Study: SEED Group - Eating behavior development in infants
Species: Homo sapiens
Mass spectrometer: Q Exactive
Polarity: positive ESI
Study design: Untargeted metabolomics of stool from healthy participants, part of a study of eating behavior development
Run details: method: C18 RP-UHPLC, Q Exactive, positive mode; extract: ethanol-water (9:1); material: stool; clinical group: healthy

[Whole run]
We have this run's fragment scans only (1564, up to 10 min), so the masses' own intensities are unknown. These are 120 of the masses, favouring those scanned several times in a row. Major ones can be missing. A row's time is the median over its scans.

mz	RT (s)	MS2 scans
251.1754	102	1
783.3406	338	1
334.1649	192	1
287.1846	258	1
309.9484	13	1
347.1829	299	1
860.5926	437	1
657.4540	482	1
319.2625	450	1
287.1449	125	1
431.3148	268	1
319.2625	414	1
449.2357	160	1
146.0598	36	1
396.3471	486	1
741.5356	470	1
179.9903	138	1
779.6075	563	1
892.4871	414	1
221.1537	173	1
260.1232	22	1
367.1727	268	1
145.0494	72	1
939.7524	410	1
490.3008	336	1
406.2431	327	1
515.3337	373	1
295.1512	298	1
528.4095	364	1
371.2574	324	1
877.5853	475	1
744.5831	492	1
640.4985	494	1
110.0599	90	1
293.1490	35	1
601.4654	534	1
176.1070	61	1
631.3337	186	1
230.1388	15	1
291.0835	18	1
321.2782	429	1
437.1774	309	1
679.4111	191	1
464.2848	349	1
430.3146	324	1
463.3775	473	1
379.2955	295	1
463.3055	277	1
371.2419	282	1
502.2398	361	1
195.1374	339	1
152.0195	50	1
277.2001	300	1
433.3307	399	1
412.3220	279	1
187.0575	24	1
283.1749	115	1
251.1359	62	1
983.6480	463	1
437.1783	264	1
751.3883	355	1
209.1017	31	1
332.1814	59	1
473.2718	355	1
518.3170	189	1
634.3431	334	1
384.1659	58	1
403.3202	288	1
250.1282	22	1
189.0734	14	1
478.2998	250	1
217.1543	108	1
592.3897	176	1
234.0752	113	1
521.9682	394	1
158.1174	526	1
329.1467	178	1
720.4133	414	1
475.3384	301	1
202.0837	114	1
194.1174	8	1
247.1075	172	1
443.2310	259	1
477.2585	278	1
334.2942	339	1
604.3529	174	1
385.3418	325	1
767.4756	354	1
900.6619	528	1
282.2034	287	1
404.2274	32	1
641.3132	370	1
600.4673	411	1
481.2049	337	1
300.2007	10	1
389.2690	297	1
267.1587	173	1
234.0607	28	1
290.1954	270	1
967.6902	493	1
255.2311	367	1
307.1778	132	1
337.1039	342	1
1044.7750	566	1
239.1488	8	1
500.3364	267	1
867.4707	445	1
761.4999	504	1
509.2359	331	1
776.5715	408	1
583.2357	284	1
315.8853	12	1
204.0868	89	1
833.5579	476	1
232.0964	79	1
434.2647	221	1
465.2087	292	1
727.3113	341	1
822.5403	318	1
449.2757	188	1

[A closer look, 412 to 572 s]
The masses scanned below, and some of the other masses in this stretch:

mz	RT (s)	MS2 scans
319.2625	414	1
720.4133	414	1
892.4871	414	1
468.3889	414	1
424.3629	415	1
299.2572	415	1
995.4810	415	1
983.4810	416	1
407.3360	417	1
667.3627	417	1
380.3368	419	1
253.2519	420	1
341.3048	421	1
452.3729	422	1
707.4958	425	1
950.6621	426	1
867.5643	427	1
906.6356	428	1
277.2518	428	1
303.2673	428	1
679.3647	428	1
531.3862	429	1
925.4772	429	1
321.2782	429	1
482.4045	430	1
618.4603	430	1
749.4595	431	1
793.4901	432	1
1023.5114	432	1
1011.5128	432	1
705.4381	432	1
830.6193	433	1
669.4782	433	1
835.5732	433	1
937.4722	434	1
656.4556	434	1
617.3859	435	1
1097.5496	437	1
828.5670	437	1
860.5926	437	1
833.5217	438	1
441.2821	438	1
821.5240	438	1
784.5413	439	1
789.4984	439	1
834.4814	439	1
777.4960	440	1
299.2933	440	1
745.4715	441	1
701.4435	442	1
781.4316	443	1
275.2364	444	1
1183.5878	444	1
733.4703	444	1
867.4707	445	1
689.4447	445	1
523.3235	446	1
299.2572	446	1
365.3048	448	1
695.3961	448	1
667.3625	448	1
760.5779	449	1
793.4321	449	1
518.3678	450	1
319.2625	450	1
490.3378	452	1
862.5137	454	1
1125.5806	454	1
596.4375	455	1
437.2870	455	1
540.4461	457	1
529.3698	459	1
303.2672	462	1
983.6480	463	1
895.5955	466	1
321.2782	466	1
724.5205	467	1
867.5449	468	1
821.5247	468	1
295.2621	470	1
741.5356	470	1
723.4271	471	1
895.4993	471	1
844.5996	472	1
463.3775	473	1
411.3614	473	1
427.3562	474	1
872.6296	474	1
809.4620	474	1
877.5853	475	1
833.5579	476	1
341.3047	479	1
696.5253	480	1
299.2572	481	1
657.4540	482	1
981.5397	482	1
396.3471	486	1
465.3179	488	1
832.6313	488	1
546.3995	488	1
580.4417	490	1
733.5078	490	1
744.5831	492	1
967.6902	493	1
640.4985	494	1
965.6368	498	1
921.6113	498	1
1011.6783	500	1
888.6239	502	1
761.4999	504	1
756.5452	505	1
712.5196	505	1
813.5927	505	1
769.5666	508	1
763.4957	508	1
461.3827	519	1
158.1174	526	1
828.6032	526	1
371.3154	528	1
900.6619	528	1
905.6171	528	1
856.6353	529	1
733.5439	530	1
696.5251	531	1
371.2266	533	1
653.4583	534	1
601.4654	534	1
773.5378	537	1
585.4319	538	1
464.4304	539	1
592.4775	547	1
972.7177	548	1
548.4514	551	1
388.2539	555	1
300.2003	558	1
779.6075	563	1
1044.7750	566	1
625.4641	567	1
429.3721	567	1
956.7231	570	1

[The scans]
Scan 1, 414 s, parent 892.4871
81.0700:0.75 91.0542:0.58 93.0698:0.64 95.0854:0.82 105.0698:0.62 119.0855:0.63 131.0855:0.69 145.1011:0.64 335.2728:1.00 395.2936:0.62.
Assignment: By mass alone: 145.1011 C11H13+, 131.0855 C10H11+, 119.0855 C9H11+, 105.0698 C8H9+, 95.0854 C7H11+, 93.0698 C7H9+, 91.0542 C7H7+, 81.0700 C6H9+. Commonly read as 91.0542 (benzyl or tropylium), though other structures fit.

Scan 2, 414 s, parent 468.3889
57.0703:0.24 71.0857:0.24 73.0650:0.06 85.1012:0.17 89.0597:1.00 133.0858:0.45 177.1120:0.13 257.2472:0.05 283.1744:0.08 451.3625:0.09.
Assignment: [M+NH4]+ of C24H50O7; a weak lead is Hexaethylene glycol monododecyl ether, CCCCCCCCCCCCOCCOCCOCCOCCOCCOCCO or something close to it. Estimated probability 0.57. Class: Organooxygen compounds.
Peak formulas, by exact mass: 57.0703: C4H9+; 71.0857: C5H11+; 73.0650: C4H9O+; 85.1012: C6H13+; 257.2472: C16H33O2+; 283.1744: C12H27O7+ (loss of C12H27N); 451.3625: C24H51O7+ (loss of NH3)

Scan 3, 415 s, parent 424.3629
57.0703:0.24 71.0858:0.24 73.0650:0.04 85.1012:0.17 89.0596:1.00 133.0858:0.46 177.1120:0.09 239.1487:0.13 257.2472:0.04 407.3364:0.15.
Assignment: [M+NH4]+ of C22H46O6; a weak lead is Laureth-5, CCCCCCCCCCCCOCCOCCOCCOCCOCCO or something close to it. Estimated probability 0.69. Class: Organooxygen compounds.
Peak formulas, by exact mass: 57.0703: C4H9+; 71.0858: C5H11+; 73.0650: C4H9O+; 85.1012: C6H13+; 239.1487: C10H23O6+ (loss of C12H27N); 407.3364: C22H47O6+ (loss of NH3)

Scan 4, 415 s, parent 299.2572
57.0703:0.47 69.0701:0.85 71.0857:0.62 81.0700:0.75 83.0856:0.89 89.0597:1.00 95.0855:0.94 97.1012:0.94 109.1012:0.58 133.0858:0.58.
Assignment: Ion C18H35O3+, likely [M+H]+ of C18H34O3; structure open. Estimated probability 0.74.
Peak formulas, by exact mass: 57.0703: C4H9+; 69.0701: C5H9+; 71.0857: C5H11+; 81.0700: C6H9+; 83.0856: C6H11+; 95.0855: C7H11+; 97.1012: C7H13+; 109.1012: C8H13+ (loss of C10H22O3)

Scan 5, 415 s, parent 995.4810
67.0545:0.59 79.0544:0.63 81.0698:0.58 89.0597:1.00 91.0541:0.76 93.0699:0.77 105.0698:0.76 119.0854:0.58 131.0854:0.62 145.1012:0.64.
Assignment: By mass alone: 145.1012 C11H13+, 131.0854 C10H11+, 119.0854 C9H11+, 105.0698 C8H9+, 93.0699 C7H9+, 91.0541 C7H7+, 89.0597 C4H9O2+, 81.0698 C6H9+, 79.0544 C6H7+, 67.0545 C5H7+. Commonly read as 91.0541 (benzyl or tropylium), 89.0597 (polyethylene glycol unit), though other structures fit.

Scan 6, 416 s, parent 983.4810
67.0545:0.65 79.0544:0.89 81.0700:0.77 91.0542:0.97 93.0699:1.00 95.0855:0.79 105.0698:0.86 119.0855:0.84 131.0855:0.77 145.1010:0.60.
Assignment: By mass alone: 145.1010 C11H13+, 131.0855 C10H11+, 119.0855 C9H11+, 105.0698 C8H9+, 95.0855 C7H11+, 93.0699 C7H9+, 91.0542 C7H7+, 81.0700 C6H9+, 79.0544 C6H7+, 67.0545 C5H7+. Commonly read as 91.0542 (benzyl or tropylium), though other structures fit.

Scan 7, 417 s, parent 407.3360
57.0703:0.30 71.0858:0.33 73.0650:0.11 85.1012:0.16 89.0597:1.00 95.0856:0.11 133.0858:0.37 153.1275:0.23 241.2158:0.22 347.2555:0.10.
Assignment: Elutes with scan 3, and together they fit one molecule, C22H46O6, as [M+NH4]+ there and [M+H]+ here. Likely Laureth-5, CCCCCCCCCCCCOCCOCCOCCOCCOCCO or a close isomer (C22H46O6, [M+H]+). Estimated probability 0.82. Class: Organooxygen compounds.
Peak formulas, by exact mass: 57.0703: C4H9+; 71.0858: C5H11+; 73.0650: C4H9O+; 85.1012: C6H13+; 95.0856: C7H11+; 153.1275: C10H17O+

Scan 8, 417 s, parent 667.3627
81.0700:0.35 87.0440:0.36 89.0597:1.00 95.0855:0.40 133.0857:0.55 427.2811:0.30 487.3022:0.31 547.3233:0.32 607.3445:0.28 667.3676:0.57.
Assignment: Mass differences fit C2H4O2 to 607.3445, C6H12O6 to 487.3022. By mass alone: 95.0855 C7H11+, 89.0597 C4H9O2+, 87.0440 C4H7O2+, 81.0700 C6H9+. Commonly read as 89.0597 (polyethylene glycol unit), though other structures fit. Formula candidates: C30H55N2O14+, score 0.14.

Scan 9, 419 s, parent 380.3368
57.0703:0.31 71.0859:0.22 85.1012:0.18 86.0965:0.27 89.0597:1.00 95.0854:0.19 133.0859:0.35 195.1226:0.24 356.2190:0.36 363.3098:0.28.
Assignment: Ion formula C20H46NO5+; adduct and structure open. Estimated probability 1.00. Class: Organooxygen compounds.
Peak formulas, by exact mass: 57.0703: C4H9+; 71.0859: C5H11+; 85.1012: C6H13+; 95.0854: C7H11+; 195.1226: C8H19O5+ (loss of C12H27N); 363.3098: C20H43O5+ (loss of NH3)

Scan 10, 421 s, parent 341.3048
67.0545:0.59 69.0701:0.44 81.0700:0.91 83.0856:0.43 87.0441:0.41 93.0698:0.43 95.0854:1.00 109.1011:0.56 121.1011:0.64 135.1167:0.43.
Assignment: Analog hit: FA 22:1 | [M+H]+ | delta +1.9793 | +O -CH2. 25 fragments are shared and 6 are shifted. That gives C21H40O3 ([M+H]+). The formula is firmer than the structure.
Peak formulas, by exact mass: 67.0545: C5H7+; 69.0701: C5H9+; 81.0700: C6H9+; 83.0856: C6H11+; 87.0441: C4H7O2+; 93.0698: C7H9+; 95.0854: C7H11+; 109.1011: C8H13+; 121.1011: C9H13+; 135.1167: C10H15+

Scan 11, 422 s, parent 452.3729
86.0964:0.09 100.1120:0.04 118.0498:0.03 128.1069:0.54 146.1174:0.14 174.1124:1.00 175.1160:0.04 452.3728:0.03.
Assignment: Precursor ion composition C27H50NO4+; no structure assigned.
Peak formulas, by exact mass: 86.0964: C5H12N+; 128.1069: C7H14NO+; 146.1174: C7H16NO2+; 174.1124: C8H16NO3+; 452.3728: precursor

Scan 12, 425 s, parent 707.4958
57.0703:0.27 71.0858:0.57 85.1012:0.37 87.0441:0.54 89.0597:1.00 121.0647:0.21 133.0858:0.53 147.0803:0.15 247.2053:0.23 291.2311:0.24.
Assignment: By mass alone: 89.0597 C4H9O2+, 87.0441 C4H7O2+, 85.1012 C6H13+, 71.0858 C5H11+, 57.0703 C4H9+. Commonly read as 89.0597 (polyethylene glycol unit), though other structures fit. Formula candidates: C36H72N2O9P+, score 0.14; C37H71O12+, score 0.12.

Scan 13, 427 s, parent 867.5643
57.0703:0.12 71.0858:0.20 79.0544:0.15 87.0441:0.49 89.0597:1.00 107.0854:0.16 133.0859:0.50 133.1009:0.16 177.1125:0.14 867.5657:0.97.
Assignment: [M+Na]+ of C42H84O16; a weak lead is CCCCCCCCCCCCCC(=O)OCCOCCOCCOCCOCCOCCOCCOCCOCCOCCOCCOCCOCCOCCO or something close to it. This ion alone may not settle the call. Estimated probability 0.53.
Peak formulas, by exact mass: 57.0703: C4H9+; 71.0858: C5H11+; 79.0544: C6H7+; 87.0441: C4H7O2+; 89.0597: C4H9O2+; 107.0854: C8H11+; 177.1125: C8H17O4+; 867.5657: precursor

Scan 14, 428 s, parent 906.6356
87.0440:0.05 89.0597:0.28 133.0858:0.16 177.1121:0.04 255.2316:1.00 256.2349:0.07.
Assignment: Likely CCCCCCCCCCCCCC(=O)OCCOCCOCCOCCOCCOCCOCCOCCOCCOCCOCCOCCOCCOCCOCCO or a close isomer (C44H88O17, [M+NH4]+). Estimated probability 0.77.
Peak formulas, by exact mass: 87.0440: C4H7O2+; 89.0597: C4H9O2+; 255.2316: C16H31O2+

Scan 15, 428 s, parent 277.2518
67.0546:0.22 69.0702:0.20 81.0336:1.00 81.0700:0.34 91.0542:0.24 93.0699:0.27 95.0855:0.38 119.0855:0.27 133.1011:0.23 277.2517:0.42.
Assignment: Ion formula C19H33O+; adduct and structure open. Estimated probability 0.99.
Peak formulas, by exact mass: 67.0546: C5H7+; 69.0702: C5H9+; 81.0336: C5H5O+ (loss of C14H28); 81.0700: C6H9+ (loss of C13H24O); 91.0542: C7H7+ (loss of C12H26O); 93.0699: C7H9+ (loss of C12H24O); 95.0855: C7H11+ (loss of C12H22O); 119.0855: C9H11+ (loss of C10H22O); 277.2517: precursor

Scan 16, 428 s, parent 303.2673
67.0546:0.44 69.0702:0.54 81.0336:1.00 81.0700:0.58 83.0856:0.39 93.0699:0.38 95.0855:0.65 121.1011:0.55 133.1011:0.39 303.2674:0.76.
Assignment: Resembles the [M+H-H2O]+ spectrum of FA 20:3 (m/z 289.2526); the precursor differs by +CH2. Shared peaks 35, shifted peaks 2. Ion formula C21H35O+. Suggests one more CH2 (methylated form or homolog). The formula is firmer than the structure.
Peak formulas, by exact mass: 67.0546: C5H7+; 69.0702: C5H9+; 81.0700: C6H9+; 83.0856: C6H11+; 93.0699: C7H9+; 95.0855: C7H11+; 121.1011: C9H13+ (loss of C12H22O); 303.2674: precursor

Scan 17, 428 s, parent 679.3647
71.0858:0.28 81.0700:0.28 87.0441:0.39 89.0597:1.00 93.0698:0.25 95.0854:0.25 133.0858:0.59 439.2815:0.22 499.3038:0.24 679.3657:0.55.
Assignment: Mass differences fit C6H12O6 to 499.3038. By mass alone: 95.0854 C7H11+, 93.0698 C7H9+, 89.0597 C4H9O2+, 87.0441 C4H7O2+, 81.0700 C6H9+, 71.0858 C5H11+. Commonly read as 89.0597 (polyethylene glycol unit), though other structures fit. Formula candidates: C31H55N2O14+, score 0.23.

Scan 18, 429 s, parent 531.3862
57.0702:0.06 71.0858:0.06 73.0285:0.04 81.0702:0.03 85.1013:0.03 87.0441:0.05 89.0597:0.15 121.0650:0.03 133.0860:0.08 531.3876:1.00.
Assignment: Ion C27H56NaO8+, likely [M+Na]+ of C27H56O8; structure open. Estimated probability 0.92. Class: Organooxygen compounds. This ion alone may not settle the call.
Peak formulas, by exact mass: 57.0702: C4H9+; 71.0858: C5H11+; 73.0285: C3H5O2+; 81.0702: C6H9+; 85.1013: C6H13+; 87.0441: C4H7O2+; 121.0650: C8H9O+; 531.3876: precursor

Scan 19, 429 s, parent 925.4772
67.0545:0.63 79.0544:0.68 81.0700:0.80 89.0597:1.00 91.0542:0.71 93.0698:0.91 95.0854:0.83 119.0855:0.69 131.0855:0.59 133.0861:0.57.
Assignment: By mass alone: 131.0855 C10H11+, 119.0855 C9H11+, 95.0854 C7H11+, 93.0698 C7H9+, 91.0542 C7H7+, 89.0597 C4H9O2+, 81.0700 C6H9+, 79.0544 C6H7+, 67.0545 C5H7+. Commonly read as 91.0542 (benzyl or tropylium), 89.0597 (polyethylene glycol unit), though other structures fit.

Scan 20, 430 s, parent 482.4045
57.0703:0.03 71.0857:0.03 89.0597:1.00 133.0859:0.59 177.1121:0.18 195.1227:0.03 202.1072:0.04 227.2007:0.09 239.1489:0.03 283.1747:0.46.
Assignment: Ion C25H56NO7+, likely [M+NH4]+ of C25H52O7; structure open. Estimated probability 0.87. Class: Organooxygen compounds.
Structure candidates for C25H52O7 [M+NH4]+, most likely first: CCCCCCCCCCCCCOCCOCCOCCOCCOCCOCCO, p=0.27; CCCCCCCCCCCC(C)OCCOCCOCCOCCOCCOCCO (in silico), p=0.08; none of these, p=0.65
Peak formulas, by exact mass: 227.2007: C14H27O2+; 283.1747: C12H27O7+ (loss of C13H29N)

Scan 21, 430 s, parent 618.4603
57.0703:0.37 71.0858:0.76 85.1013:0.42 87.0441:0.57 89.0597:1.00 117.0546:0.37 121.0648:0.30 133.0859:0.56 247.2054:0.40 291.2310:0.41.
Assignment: Best ion formula, uncertain: C33H64NO9+. Estimated probability 0.60.
Peak formulas, by exact mass: 57.0703: C4H9+; 71.0858: C5H11+; 85.1013: C6H13+; 87.0441: C4H7O2+; 117.0546: C5H9O3+; 121.0648: C8H9O+; 247.2054: C17H27O+; 291.2310: C19H31O2+

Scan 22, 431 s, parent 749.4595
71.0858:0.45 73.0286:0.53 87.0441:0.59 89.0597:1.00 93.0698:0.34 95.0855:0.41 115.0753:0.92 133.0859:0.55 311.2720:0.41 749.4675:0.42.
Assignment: Best ion formula, uncertain: C36H70NaO14+. This ion alone may not settle the call. Estimated probability 0.54.
Peak formulas, by exact mass: 71.0858: C5H11+; 73.0286: C3H5O2+; 87.0441: C4H7O2+; 89.0597: C4H9O2+; 93.0698: C7H9+; 95.0855: C7H11+; 115.0753: C6H11O2+; 749.4675: precursor

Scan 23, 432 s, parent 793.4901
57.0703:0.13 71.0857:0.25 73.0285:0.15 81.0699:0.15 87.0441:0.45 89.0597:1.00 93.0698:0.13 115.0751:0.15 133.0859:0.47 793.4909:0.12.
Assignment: Ion C38H74NaO15+, likely [M+Na]+ of C38H74O15; structure open. This ion alone may not settle the call. Estimated probability 0.77.
Peak formulas, by exact mass: 57.0703: C4H9+; 71.0857: C5H11+; 73.0285: C3H5O2+; 81.0699: C6H9+; 87.0441: C4H7O2+; 89.0597: C4H9O2+; 93.0698: C7H9+; 115.0751: C6H11O2+; 793.4909: precursor

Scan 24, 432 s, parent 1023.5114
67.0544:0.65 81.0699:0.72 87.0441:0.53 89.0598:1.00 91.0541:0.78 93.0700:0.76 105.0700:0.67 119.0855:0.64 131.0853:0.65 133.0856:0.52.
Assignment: By mass alone: 131.0853 C10H11+, 119.0855 C9H11+, 105.0700 C8H9+, 93.0700 C7H9+, 91.0541 C7H7+, 89.0598 C4H9O2+, 87.0441 C4H7O2+, 81.0699 C6H9+, 67.0544 C5H7+. Commonly read as 91.0541 (benzyl or tropylium), 89.0598 (polyethylene glycol unit), though other structures fit.

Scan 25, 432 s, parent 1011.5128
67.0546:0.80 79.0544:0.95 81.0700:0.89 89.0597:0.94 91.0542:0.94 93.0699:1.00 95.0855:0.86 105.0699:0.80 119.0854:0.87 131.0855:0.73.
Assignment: Best ion formula, uncertain: C49H80NaO20+. This ion alone may not settle the call. Estimated probability 0.64.
Peak formulas, by exact mass: 67.0546: C5H7+; 79.0544: C6H7+; 81.0700: C6H9+; 89.0597: C4H9O2+; 91.0542: C7H7+; 93.0699: C7H9+; 95.0855: C7H11+; 105.0699: C8H9+; 119.0854: C9H11+; 131.0855: C10H11+

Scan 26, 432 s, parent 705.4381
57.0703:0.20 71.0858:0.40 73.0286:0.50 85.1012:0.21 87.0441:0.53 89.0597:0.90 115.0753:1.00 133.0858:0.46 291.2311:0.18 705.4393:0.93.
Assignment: Best ion formula, uncertain: C34H66NaO13+. Estimated probability 0.81.
Structure candidates for C34H66O13 [M+Na]+, most likely first: CCCCCCCCCCCCCC(=O)OCCOCCOCCOCCOCCOCCOCCOCCOCCOCC(=O)O (in silico), p=0.09; CCCCCCCCCCCC(=O)OCCOCCOCCOCCOCCOCCOCCOCCOCCOCCOC(C)=O, p=0.05; CCCCCCCCCC(=O)OCCOCCOCCOCCOCCOCCOCCOCCOCCOCCOC(=O)CCC, p=0.03; none of these, p=0.83
Peak formulas, by exact mass: 57.0703: C4H9+; 71.0858: C5H11+; 73.0286: C3H5O2+; 85.1012: C6H13+; 87.0441: C4H7O2+; 89.0597: C4H9O2+; 115.0753: C6H11O2+; 291.2311: C19H31O2+; 705.4393: precursor

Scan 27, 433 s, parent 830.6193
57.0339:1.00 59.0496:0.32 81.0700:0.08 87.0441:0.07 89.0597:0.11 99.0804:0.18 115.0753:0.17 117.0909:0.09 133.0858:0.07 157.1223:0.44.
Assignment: Best ion formula, uncertain: C42H88NO14+. Estimated probability 0.56.
Structure candidates for C42H84O14 [M+NH4]+, most likely first: C=CCOCC(C)OCC(C)OCC(C)OCC(C)OCC(C)OCC(C)OCC(C)OCC(C)OCC(C)OCC(C)OCC(C)OCC(C)OCC(C)O (in silico), p=0.08; C=CCOC(C)COC(C)COC(C)COC(C)COC(C)COC(C)COC(C)COC(C)COC(C)COC(C)COC(C)COC(C)COC(C)CO (in silico), p=0.05; none of these, p=0.87
Peak formulas, by exact mass: 57.0339: C3H5O+; 59.0496: C3H7O+; 81.0700: C6H9+; 87.0441: C4H7O2+; 89.0597: C4H9O2+; 99.0804: C6H11O+; 115.0753: C6H11O2+; 117.0909: C6H13O2+; 157.1223: C9H17O2+

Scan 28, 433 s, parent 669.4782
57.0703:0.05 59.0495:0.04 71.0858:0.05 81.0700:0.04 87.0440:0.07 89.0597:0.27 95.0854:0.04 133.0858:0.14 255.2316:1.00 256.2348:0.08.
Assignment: By mass alone: 89.0597 C4H9O2+, 87.0440 C4H7O2+. Commonly read as 89.0597 (polyethylene glycol unit), though other structures fit. Formula candidates: C34H69O12+, score 0.35.

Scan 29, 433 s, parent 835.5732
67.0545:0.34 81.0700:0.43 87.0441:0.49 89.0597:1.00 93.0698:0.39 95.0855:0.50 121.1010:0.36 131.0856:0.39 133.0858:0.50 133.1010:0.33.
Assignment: By mass alone: 131.0856 C10H11+, 121.1010 C9H13+, 95.0855 C7H11+, 93.0698 C7H9+, 89.0597 C4H9O2+, 87.0441 C4H7O2+, 81.0700 C6H9+, 67.0545 C5H7+. Commonly read as 89.0597 (polyethylene glycol unit), though other structures fit.

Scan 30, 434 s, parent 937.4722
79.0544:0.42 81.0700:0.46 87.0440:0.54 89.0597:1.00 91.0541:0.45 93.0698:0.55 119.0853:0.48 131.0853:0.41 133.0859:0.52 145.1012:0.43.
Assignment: By mass alone: 145.1012 C11H13+, 131.0853 C10H11+, 119.0853 C9H11+, 93.0698 C7H9+, 91.0541 C7H7+, 89.0597 C4H9O2+, 87.0440 C4H7O2+, 81.0700 C6H9+, 79.0544 C6H7+. Commonly read as 91.0541 (benzyl or tropylium), 89.0597 (polyethylene glycol unit), though other structures fit.

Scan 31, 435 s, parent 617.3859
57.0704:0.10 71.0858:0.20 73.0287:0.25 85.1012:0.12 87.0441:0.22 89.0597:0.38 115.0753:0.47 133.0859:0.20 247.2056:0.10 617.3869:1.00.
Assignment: Ion C30H58NaO11+, likely [M+Na]+ of C30H58O11; structure open. Estimated probability 0.83.
Structure candidates for C30H58O11 [M+Na]+, most likely first: CCCCCCCCCCCCCC(=O)OCCOCCOCCOCCOCCOCCOCCOCC(=O)O (in silico), p=0.15; CCCCCCCCCCC=COCCOCCOCCOCCOCCOCCOCCOCCOCC(=O)O (in silico), p=0.03; none of these, p=0.82
Peak formulas, by exact mass: 57.0704: C4H9+; 71.0858: C5H11+; 73.0287: C3H5O2+; 85.1012: C6H13+; 87.0441: C4H7O2+; 89.0597: C4H9O2+; 115.0753: C6H11O2+; 247.2056: C17H27O+; 617.3869: precursor

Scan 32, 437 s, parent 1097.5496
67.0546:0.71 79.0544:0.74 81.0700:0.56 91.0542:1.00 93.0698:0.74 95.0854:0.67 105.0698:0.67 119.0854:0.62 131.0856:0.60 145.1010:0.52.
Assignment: By mass alone: 145.1010 C11H13+, 131.0856 C10H11+, 119.0854 C9H11+, 105.0698 C8H9+, 95.0854 C7H11+, 93.0698 C7H9+, 91.0542 C7H7+, 81.0700 C6H9+, 79.0544 C6H7+, 67.0546 C5H7+. Commonly read as 91.0542 (benzyl or tropylium), though other structures fit.

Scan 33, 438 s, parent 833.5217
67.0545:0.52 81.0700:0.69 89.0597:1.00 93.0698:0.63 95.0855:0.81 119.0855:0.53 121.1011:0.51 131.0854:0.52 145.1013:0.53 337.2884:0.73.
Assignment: Ion C41H78NaO15+, likely [M+Na]+ of C41H78O15; structure open. This ion alone may not settle the call. Estimated probability 0.86.
Peak formulas, by exact mass: 67.0545: C5H7+; 81.0700: C6H9+; 89.0597: C4H9O2+; 93.0698: C7H9+; 95.0855: C7H11+; 119.0855: C9H11+; 121.1011: C9H13+; 131.0854: C10H11+; 145.1013: C11H13+; 337.2884: C25H37+

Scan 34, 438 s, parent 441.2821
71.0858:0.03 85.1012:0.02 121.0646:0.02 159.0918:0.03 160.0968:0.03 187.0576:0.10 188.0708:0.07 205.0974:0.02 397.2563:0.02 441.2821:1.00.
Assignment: Ion C22H42NaO7+, likely [M+Na]+ of C22H42O7; structure open. This scan alone may not settle the call. Estimated probability 0.86.
Peak formulas, by exact mass: 71.0858: C5H11+; 85.1012: C6H13+; 121.0646: C8H9O+; 187.0576: C6H12NaO5+; 441.2821: precursor

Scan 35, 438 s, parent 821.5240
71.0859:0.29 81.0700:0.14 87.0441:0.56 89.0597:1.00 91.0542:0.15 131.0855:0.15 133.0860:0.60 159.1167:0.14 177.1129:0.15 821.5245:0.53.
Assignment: [M+Na]+ of C40H78O15; a weak lead is CCCCCCCC(=O)OCCOCCOCCOCCOCCOCCOCCOCCOCCOCCOCCOCCOC(=O)CCCCCCC or something close to it. This ion alone may not settle the call. Estimated probability 0.51.
Peak formulas, by exact mass: 71.0859: C5H11+; 81.0700: C6H9+; 87.0441: C4H7O2+; 89.0597: C4H9O2+; 91.0542: C7H7+; 131.0855: C10H11+; 159.1167: C12H15+; 177.1129: C8H17O4+; 821.5245: precursor

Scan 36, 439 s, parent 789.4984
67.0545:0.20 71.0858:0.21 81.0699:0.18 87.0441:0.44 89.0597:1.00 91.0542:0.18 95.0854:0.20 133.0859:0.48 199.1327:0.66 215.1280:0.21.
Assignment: Ion C39H74NaO14+, likely [M+Na]+ of C39H74O14; structure open. This ion alone may not settle the call. Estimated probability 0.83.
Peak formulas, by exact mass: 67.0545: C5H7+; 71.0858: C5H11+; 81.0699: C6H9+; 87.0441: C4H7O2+; 89.0597: C4H9O2+; 91.0542: C7H7+; 95.0854: C7H11+; 199.1327: C11H19O3+; 215.1280: C11H19O4+

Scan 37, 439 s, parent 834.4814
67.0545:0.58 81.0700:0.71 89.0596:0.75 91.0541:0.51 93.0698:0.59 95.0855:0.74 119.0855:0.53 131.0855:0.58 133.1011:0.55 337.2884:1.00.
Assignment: By mass alone: 131.0855 C10H11+, 119.0855 C9H11+, 95.0855 C7H11+, 93.0698 C7H9+, 91.0541 C7H7+, 89.0596 C4H9O2+, 81.0700 C6H9+, 67.0545 C5H7+. Commonly read as 91.0541 (benzyl or tropylium), 89.0596 (polyethylene glycol unit), though other structures fit.

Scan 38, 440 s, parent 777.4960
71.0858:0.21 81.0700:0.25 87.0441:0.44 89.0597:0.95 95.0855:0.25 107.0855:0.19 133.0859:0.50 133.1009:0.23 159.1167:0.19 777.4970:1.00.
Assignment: Ion C38H74NaO14+, likely [M+Na]+ of C38H74O14; structure open. This ion alone may not settle the call. Estimated probability 0.72.
Peak formulas, by exact mass: 71.0858: C5H11+; 81.0700: C6H9+; 87.0441: C4H7O2+; 89.0597: C4H9O2+; 95.0855: C7H11+; 107.0855: C8H11+; 159.1167: C12H15+; 777.4970: precursor

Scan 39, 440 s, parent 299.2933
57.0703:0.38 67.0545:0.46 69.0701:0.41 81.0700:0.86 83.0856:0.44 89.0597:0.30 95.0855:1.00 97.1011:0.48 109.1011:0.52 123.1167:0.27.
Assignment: Ion C19H39O2+, likely [M+H]+ of C19H38O2; structure open. Estimated probability 0.84.
Structure candidates for C19H38O2 [M+H]+, most likely first: nonadec-10-ene-1,2-diol, CCCCCCCCC=CCCCCCCCC(O)CO, p=0.07; 10-hydroxynonadecan-2-one, CCCCCCCCCC(O)CCCCCCCC(C)=O, p=0.05; none of these, p=0.88
Peak formulas, by exact mass: 57.0703: C4H9+; 67.0545: C5H7+; 69.0701: C5H9+; 81.0700: C6H9+; 83.0856: C6H11+; 95.0855: C7H11+; 97.1011: C7H13+; 109.1011: C8H13+; 123.1167: C9H15+

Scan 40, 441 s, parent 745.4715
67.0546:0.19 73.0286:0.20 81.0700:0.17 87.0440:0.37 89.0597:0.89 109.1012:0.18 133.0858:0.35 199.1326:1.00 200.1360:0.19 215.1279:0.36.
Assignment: Ion C37H70NaO13+, likely [M+Na]+ of C37H70O13; structure open. This ion alone may not settle the call. Estimated probability 0.87.
Peak formulas, by exact mass: 67.0546: C5H7+; 73.0286: C3H5O2+; 81.0700: C6H9+; 87.0440: C4H7O2+; 89.0597: C4H9O2+; 109.1012: C8H13+; 199.1326: C11H19O3+; 215.1279: C11H19O4+

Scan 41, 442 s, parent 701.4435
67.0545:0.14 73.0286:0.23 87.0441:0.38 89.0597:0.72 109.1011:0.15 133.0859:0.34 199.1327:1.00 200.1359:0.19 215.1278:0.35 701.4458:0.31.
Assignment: Ion C35H66NaO12+, likely [M+Na]+ of C35H66O12; structure open. This ion alone may not settle the call. Estimated probability 0.87.
Peak formulas, by exact mass: 67.0545: C5H7+; 73.0286: C3H5O2+; 87.0441: C4H7O2+; 89.0597: C4H9O2+; 109.1011: C8H13+; 199.1327: C11H19O3+; 215.1278: C11H19O4+; 701.4458: precursor

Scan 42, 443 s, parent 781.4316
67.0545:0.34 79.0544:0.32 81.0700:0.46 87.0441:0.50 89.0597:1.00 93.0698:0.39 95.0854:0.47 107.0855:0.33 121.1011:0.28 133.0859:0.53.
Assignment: By mass alone: 121.1011 C9H13+, 107.0855 C8H11+, 95.0854 C7H11+, 93.0698 C7H9+, 89.0597 C4H9O2+, 87.0441 C4H7O2+, 81.0700 C6H9+, 79.0544 C6H7+, 67.0545 C5H7+. Commonly read as 89.0597 (polyethylene glycol unit), though other structures fit.

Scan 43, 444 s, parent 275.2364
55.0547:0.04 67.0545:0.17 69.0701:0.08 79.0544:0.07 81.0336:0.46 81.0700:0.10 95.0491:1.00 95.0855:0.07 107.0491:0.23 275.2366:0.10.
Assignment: Ion formula C19H31O+; adduct and structure open. Estimated probability 0.99.
Peak formulas, by exact mass: 67.0545: C5H7+; 69.0701: C5H9+; 79.0544: C6H7+ (loss of C13H24O); 81.0336: C5H5O+ (loss of C14H26); 81.0700: C6H9+ (loss of C13H22O); 95.0491: C6H7O+ (loss of C13H24); 95.0855: C7H11+ (loss of C12H20O); 107.0491: C7H7O+ (loss of C12H24); 275.2366: precursor

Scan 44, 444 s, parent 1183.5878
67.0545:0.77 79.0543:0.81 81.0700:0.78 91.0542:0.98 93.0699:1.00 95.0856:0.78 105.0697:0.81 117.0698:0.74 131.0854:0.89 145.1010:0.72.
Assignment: By mass alone: 145.1010 C11H13+, 131.0854 C10H11+, 117.0698 C9H9+, 105.0697 C8H9+, 95.0856 C7H11+, 93.0699 C7H9+, 91.0542 C7H7+, 81.0700 C6H9+, 79.0543 C6H7+, 67.0545 C5H7+. Commonly read as 91.0542 (benzyl or tropylium), though other structures fit.

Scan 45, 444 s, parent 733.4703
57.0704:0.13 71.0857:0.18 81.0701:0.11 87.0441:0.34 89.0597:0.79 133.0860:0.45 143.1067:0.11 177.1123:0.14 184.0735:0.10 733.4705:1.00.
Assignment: Best ion formula, uncertain: C36H70NaO13+. This ion alone may not settle the call. Estimated probability 0.66.
Peak formulas, by exact mass: 57.0704: C4H9+; 71.0857: C5H11+; 81.0701: C6H9+; 87.0441: C4H7O2+; 89.0597: C4H9O2+; 143.1067: C8H15O2+; 177.1123: C8H17O4+; 733.4705: precursor

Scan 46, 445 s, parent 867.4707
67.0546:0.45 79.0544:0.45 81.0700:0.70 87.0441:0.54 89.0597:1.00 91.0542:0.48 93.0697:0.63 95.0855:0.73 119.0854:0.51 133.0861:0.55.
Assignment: Ion C43H72NaO16+, likely [M+Na]+ of C43H72O16; structure open. This ion alone may not settle the call. Estimated probability 0.74.
Peak formulas, by exact mass: 67.0546: C5H7+; 79.0544: C6H7+; 81.0700: C6H9+; 87.0441: C4H7O2+; 89.0597: C4H9O2+; 91.0542: C7H7+; 93.0697: C7H9+; 95.0855: C7H11+; 119.0854: C9H11+

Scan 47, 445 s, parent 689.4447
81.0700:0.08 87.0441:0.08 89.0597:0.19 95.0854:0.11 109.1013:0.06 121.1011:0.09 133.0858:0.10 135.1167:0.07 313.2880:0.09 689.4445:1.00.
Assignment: Best ion formula, uncertain: C34H66NaO12+. This scan alone may not settle the call. Estimated probability 0.77.
Peak formulas, by exact mass: 81.0700: C6H9+; 87.0441: C4H7O2+; 89.0597: C4H9O2+; 95.0854: C7H11+; 109.1013: C8H13+; 121.1011: C9H13+; 135.1167: C10H15+; 689.4445: precursor

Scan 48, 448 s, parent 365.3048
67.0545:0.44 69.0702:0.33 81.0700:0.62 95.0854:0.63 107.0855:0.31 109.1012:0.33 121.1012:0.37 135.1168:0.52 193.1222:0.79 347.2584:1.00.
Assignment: Best ion formula, uncertain: C23H41O3+. Estimated probability 0.88.
Peak formulas, by exact mass: 67.0545: C5H7+; 69.0702: C5H9+; 81.0700: C6H9+; 95.0854: C7H11+; 107.0855: C8H11+; 109.1012: C8H13+; 121.1012: C9H13+; 135.1168: C10H15+; 193.1222: C12H17O2+ (loss of C11H24O)

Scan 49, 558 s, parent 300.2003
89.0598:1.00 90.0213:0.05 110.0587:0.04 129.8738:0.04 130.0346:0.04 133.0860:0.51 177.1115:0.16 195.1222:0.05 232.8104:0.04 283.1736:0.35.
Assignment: [M+NH4]+ of C12H26O7: Hexaethylene glycol, OCCOCCOCCOCCOCCOCCO. Estimated probability 0.93.
Structure candidates for C12H26O7 [M+NH4]+, most likely first: Hexaethylene glycol, OCCOCCOCCOCCOCCOCCO, p=0.93; none of these, p=0.07
Peak formulas, by exact mass: 89.0598: C4H9O2+ (piece *CCOCCO); 195.1222: C8H19O5+ (piece *OCCOCCOCCOCCO); 283.1736: C12H27O7+ (loss of NH3)

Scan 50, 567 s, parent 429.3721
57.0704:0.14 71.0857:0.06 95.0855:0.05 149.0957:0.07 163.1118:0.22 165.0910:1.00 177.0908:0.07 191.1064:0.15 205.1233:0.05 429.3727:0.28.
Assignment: Ion formula C29H49O2+; adduct and structure open. Estimated probability 0.99. Class: Prenol lipids.
Peak formulas, by exact mass: 57.0704: C4H9+; 71.0857: C5H11+; 95.0855: C7H11+; 149.0957: C10H13O+; 163.1118: C11H15O+; 165.0910: C10H13O2+; 177.0908: C11H13O2+; 191.1064: C12H15O2+; 205.1233: C13H17O2+; 429.3727: precursor

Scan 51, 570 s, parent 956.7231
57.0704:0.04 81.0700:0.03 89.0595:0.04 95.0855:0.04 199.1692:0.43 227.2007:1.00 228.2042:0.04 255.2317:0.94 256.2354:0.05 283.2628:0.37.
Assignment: Ion C50H102NO15+, likely [M+NH4]+ of C50H98O15; structure open. Estimated probability 0.91. Class: Glycerolipids.
Structure candidates for C50H98O15 [M+NH4]+, most likely first: CCCCCCCCCCCCCC(=O)OCCOCCOCCOCCOCCOCCOCCOCCOCCOCCOCCOCCOC(=O)CCCCCCCCCCC (in silico), p=0.22; none of these, p=0.78
Peak formulas, by exact mass: 89.0595: C4H9O2+; 95.0855: C7H11+; 199.1692: C12H23O2+; 227.2007: C14H27O2+; 255.2317: C16H31O2+; 283.2628: C18H35O2+

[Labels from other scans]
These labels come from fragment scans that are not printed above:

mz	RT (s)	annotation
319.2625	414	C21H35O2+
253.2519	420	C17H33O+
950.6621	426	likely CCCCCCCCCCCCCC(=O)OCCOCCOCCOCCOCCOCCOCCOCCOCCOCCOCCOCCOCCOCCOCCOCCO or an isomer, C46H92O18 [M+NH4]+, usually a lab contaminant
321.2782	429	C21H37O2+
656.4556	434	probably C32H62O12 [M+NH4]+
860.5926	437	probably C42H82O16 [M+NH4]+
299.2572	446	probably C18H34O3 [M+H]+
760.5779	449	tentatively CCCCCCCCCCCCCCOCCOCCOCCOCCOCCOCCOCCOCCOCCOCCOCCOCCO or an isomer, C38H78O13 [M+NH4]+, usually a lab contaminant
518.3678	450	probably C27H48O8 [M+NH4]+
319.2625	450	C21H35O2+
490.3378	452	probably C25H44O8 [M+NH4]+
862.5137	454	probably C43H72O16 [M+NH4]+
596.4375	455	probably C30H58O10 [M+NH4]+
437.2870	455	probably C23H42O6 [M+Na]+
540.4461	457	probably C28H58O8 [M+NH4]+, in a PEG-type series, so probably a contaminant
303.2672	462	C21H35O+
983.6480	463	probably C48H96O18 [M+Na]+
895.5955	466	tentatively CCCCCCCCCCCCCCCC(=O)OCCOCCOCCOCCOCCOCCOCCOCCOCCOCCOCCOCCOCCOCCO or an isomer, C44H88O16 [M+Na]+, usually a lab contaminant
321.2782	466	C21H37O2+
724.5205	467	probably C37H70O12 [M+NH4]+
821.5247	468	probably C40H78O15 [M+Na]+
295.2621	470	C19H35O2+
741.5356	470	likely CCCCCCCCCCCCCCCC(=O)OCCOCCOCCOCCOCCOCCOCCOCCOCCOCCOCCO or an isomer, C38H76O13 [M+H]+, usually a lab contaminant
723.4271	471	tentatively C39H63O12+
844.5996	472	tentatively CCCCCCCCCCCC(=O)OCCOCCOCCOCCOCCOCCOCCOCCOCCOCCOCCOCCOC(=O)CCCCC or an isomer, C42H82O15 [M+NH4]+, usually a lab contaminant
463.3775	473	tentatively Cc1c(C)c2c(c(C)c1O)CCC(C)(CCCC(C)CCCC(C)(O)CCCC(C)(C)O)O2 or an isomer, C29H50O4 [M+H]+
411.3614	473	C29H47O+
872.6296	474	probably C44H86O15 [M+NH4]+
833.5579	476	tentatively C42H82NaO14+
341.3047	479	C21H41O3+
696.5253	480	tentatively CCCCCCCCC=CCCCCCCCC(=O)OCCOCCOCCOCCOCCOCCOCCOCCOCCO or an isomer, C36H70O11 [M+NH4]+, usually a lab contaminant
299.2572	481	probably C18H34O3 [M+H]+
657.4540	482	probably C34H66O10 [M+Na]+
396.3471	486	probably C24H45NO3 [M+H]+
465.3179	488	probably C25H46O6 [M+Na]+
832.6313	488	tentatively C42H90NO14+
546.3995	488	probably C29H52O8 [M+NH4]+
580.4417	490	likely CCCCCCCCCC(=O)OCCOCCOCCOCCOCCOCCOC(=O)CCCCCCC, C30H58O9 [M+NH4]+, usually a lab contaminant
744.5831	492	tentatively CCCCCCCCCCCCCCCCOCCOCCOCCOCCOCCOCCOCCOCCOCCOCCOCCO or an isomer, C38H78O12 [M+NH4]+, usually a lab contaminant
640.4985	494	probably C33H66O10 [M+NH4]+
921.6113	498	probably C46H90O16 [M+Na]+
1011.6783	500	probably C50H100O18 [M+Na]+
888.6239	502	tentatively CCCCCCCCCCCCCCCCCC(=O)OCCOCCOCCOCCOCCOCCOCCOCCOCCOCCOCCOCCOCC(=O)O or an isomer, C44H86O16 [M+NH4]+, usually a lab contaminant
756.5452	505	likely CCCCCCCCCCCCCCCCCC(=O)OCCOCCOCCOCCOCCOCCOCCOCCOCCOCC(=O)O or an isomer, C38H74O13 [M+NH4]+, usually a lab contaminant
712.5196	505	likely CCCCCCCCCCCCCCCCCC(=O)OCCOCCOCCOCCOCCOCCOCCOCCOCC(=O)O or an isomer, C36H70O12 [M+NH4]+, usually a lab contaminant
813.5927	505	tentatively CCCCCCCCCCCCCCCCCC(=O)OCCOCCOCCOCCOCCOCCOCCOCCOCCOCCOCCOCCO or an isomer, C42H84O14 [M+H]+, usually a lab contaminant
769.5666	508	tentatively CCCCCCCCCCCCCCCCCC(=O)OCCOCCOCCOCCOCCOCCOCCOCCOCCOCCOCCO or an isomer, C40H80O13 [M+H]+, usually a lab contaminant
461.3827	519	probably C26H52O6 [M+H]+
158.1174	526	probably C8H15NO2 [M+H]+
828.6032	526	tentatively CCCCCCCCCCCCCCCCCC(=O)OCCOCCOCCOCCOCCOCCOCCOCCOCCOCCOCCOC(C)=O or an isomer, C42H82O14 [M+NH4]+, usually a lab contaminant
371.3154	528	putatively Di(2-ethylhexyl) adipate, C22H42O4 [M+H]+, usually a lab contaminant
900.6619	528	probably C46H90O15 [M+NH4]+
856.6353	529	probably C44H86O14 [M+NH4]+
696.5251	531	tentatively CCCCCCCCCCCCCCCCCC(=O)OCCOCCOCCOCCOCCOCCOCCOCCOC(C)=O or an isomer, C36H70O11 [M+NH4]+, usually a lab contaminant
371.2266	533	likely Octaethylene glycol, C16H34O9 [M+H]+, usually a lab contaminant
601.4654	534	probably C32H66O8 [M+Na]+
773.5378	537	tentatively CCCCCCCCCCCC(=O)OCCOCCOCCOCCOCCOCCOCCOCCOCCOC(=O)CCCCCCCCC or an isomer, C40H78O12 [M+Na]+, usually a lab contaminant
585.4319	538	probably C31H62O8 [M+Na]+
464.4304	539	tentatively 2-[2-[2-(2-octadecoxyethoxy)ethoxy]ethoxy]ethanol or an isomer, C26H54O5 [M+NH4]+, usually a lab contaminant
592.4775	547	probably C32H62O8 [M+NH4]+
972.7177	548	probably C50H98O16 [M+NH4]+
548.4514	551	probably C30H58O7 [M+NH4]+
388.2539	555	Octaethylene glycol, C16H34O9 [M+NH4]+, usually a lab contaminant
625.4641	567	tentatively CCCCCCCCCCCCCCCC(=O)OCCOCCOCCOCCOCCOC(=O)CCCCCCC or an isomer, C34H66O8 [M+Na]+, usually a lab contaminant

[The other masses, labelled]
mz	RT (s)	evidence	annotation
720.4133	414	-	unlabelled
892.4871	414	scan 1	unlabelled
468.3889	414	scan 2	tentatively Hexaethylene glycol monododecyl ether or an isomer, C24H50O7 [M+NH4]+, usually a lab contaminant
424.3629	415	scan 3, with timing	probably [M+NH4]+ of the molecule that gives 407.3360 (likely Laureth-5 or an isomer), usually a lab contaminant
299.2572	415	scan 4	probably C18H34O3 [M+H]+
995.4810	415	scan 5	unlabelled
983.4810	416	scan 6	unlabelled
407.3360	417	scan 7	likely Laureth-5 or an isomer, C22H46O6 [M+H]+, usually a lab contaminant
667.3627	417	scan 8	unlabelled
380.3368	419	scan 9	C20H46NO5+, in a PEG-type series, so probably a contaminant
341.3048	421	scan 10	probably C21H40O3 [M+H]+
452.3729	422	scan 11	C27H50NO4+
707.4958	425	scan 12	unlabelled
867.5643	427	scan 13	tentatively CCCCCCCCCCCCCC(=O)OCCOCCOCCOCCOCCOCCOCCOCCOCCOCCOCCOCCOCCOCCO or an isomer, C42H84O16 [M+Na]+, usually a lab contaminant
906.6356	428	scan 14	likely CCCCCCCCCCCCCC(=O)OCCOCCOCCOCCOCCOCCOCCOCCOCCOCCOCCOCCOCCOCCOCCO or an isomer, C44H88O17 [M+NH4]+, usually a lab contaminant
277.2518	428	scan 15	C19H33O+
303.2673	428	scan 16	C21H35O+
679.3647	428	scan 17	unlabelled
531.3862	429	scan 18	probably C27H56O8 [M+Na]+
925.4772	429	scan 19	unlabelled
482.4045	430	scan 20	probably C25H52O7 [M+NH4]+
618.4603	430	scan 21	tentatively C33H64NO9+
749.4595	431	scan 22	tentatively C36H70NaO14+
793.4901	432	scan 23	probably C38H74O15 [M+Na]+
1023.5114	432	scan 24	unlabelled
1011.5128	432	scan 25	tentatively C49H80NaO20+
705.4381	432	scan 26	tentatively C34H66NaO13+
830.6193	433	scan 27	tentatively C42H88NO14+
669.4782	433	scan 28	unlabelled
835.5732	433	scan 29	unlabelled
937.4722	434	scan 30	unlabelled
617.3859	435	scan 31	probably C30H58O11 [M+Na]+
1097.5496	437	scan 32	unlabelled
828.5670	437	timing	probably [M+NH4]+ of the molecule that gives 833.5217 (C41H78O15)
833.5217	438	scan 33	probably C41H78O15 [M+Na]+
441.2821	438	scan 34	probably C22H42O7 [M+Na]+
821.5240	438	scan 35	tentatively CCCCCCCC(=O)OCCOCCOCCOCCOCCOCCOCCOCCOCCOCCOCCOCCOC(=O)CCCCCCC or an isomer, C40H78O15 [M+Na]+, usually a lab contaminant
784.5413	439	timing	probably [M+NH4]+ of the molecule that gives 789.4984 (C39H74O14)
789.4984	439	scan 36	probably C39H74O14 [M+Na]+
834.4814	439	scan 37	unlabelled
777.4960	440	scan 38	probably C38H74O14 [M+Na]+
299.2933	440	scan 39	probably C19H38O2 [M+H]+
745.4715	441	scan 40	probably C37H70O13 [M+Na]+
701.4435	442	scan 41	probably C35H66O12 [M+Na]+
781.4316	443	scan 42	unlabelled
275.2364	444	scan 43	C19H31O+
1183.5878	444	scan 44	unlabelled
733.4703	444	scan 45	tentatively C36H70NaO13+
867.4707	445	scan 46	probably C43H72O16 [M+Na]+
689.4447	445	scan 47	tentatively C34H66NaO12+
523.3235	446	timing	probably [M+Na]+ of the molecule that gives 518.3678 (C27H48O8)
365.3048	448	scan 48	tentatively C23H41O3+
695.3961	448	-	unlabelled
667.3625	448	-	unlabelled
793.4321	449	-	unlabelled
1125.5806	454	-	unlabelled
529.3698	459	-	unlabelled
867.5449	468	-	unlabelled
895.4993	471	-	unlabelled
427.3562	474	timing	probably [M+H-2H2O]+ of the molecule that gives 463.3775 (C29H50O4)
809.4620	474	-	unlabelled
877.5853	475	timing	probably [M+Na]+ of the molecule that gives 872.6296 (C44H86O15)
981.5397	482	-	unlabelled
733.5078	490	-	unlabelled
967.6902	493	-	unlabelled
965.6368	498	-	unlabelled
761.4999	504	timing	probably [M+Na]+ of the molecule that gives 756.5452 (C38H74O13), usually a lab contaminant
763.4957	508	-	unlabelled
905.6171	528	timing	probably [M+Na]+ of the molecule that gives 900.6619 (C46H90O15)
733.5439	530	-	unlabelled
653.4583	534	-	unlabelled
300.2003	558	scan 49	Hexaethylene glycol, C12H26O7 [M+NH4]+, usually a lab contaminant
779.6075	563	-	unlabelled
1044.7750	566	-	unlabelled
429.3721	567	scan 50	C29H49O2+
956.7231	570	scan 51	probably C50H98O15 [M+NH4]+

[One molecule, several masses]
- At 417 s, 2 masses probably come from one molecule, likely Laureth-5 or an isomer (C22H46O6), usually a lab contaminant: 407.3360 [M+H]+ and 424.3629 [M+NH4]+.
- At 438 s, 2 masses probably come from one molecule, C41H78O15: 833.5217 [M+Na]+ and 828.5670 [M+NH4]+.
- At 439 s, 2 masses probably come from one molecule, C39H74O14: 789.4984 [M+Na]+ and 784.5413 [M+NH4]+.
- At 450 s, 2 masses probably come from one molecule, C27H48O8: 518.3678 [M+NH4]+ and 523.3235 [M+Na]+.
- At 473 s, 2 masses probably come from one molecule, tentatively Cc1c(C)c2c(c(C)c1O)CCC(C)(CCCC(C)CCCC(C)(O)CCCC(C)(C)O)O2 or an isomer (C29H50O4): 463.3775 [M+H]+ and 427.3562 [M+H-2H2O]+.
- At 474 s, 2 masses probably come from one molecule, C44H86O15: 872.6296 [M+NH4]+ and 877.5853 [M+Na]+.
- At 505 s, 2 masses probably come from one molecule, likely CCCCCCCCCCCCCCCCCC(=O)OCCOCCOCCOCCOCCOCCOCCOCCOCCOCC(=O)O or an isomer (C38H74O13), usually a lab contaminant: 756.5452 [M+NH4]+ and 761.4999 [M+Na]+.
- At 528 s, 2 masses probably come from one molecule, C46H90O15: 900.6619 [M+NH4]+ and 905.6171 [M+Na]+.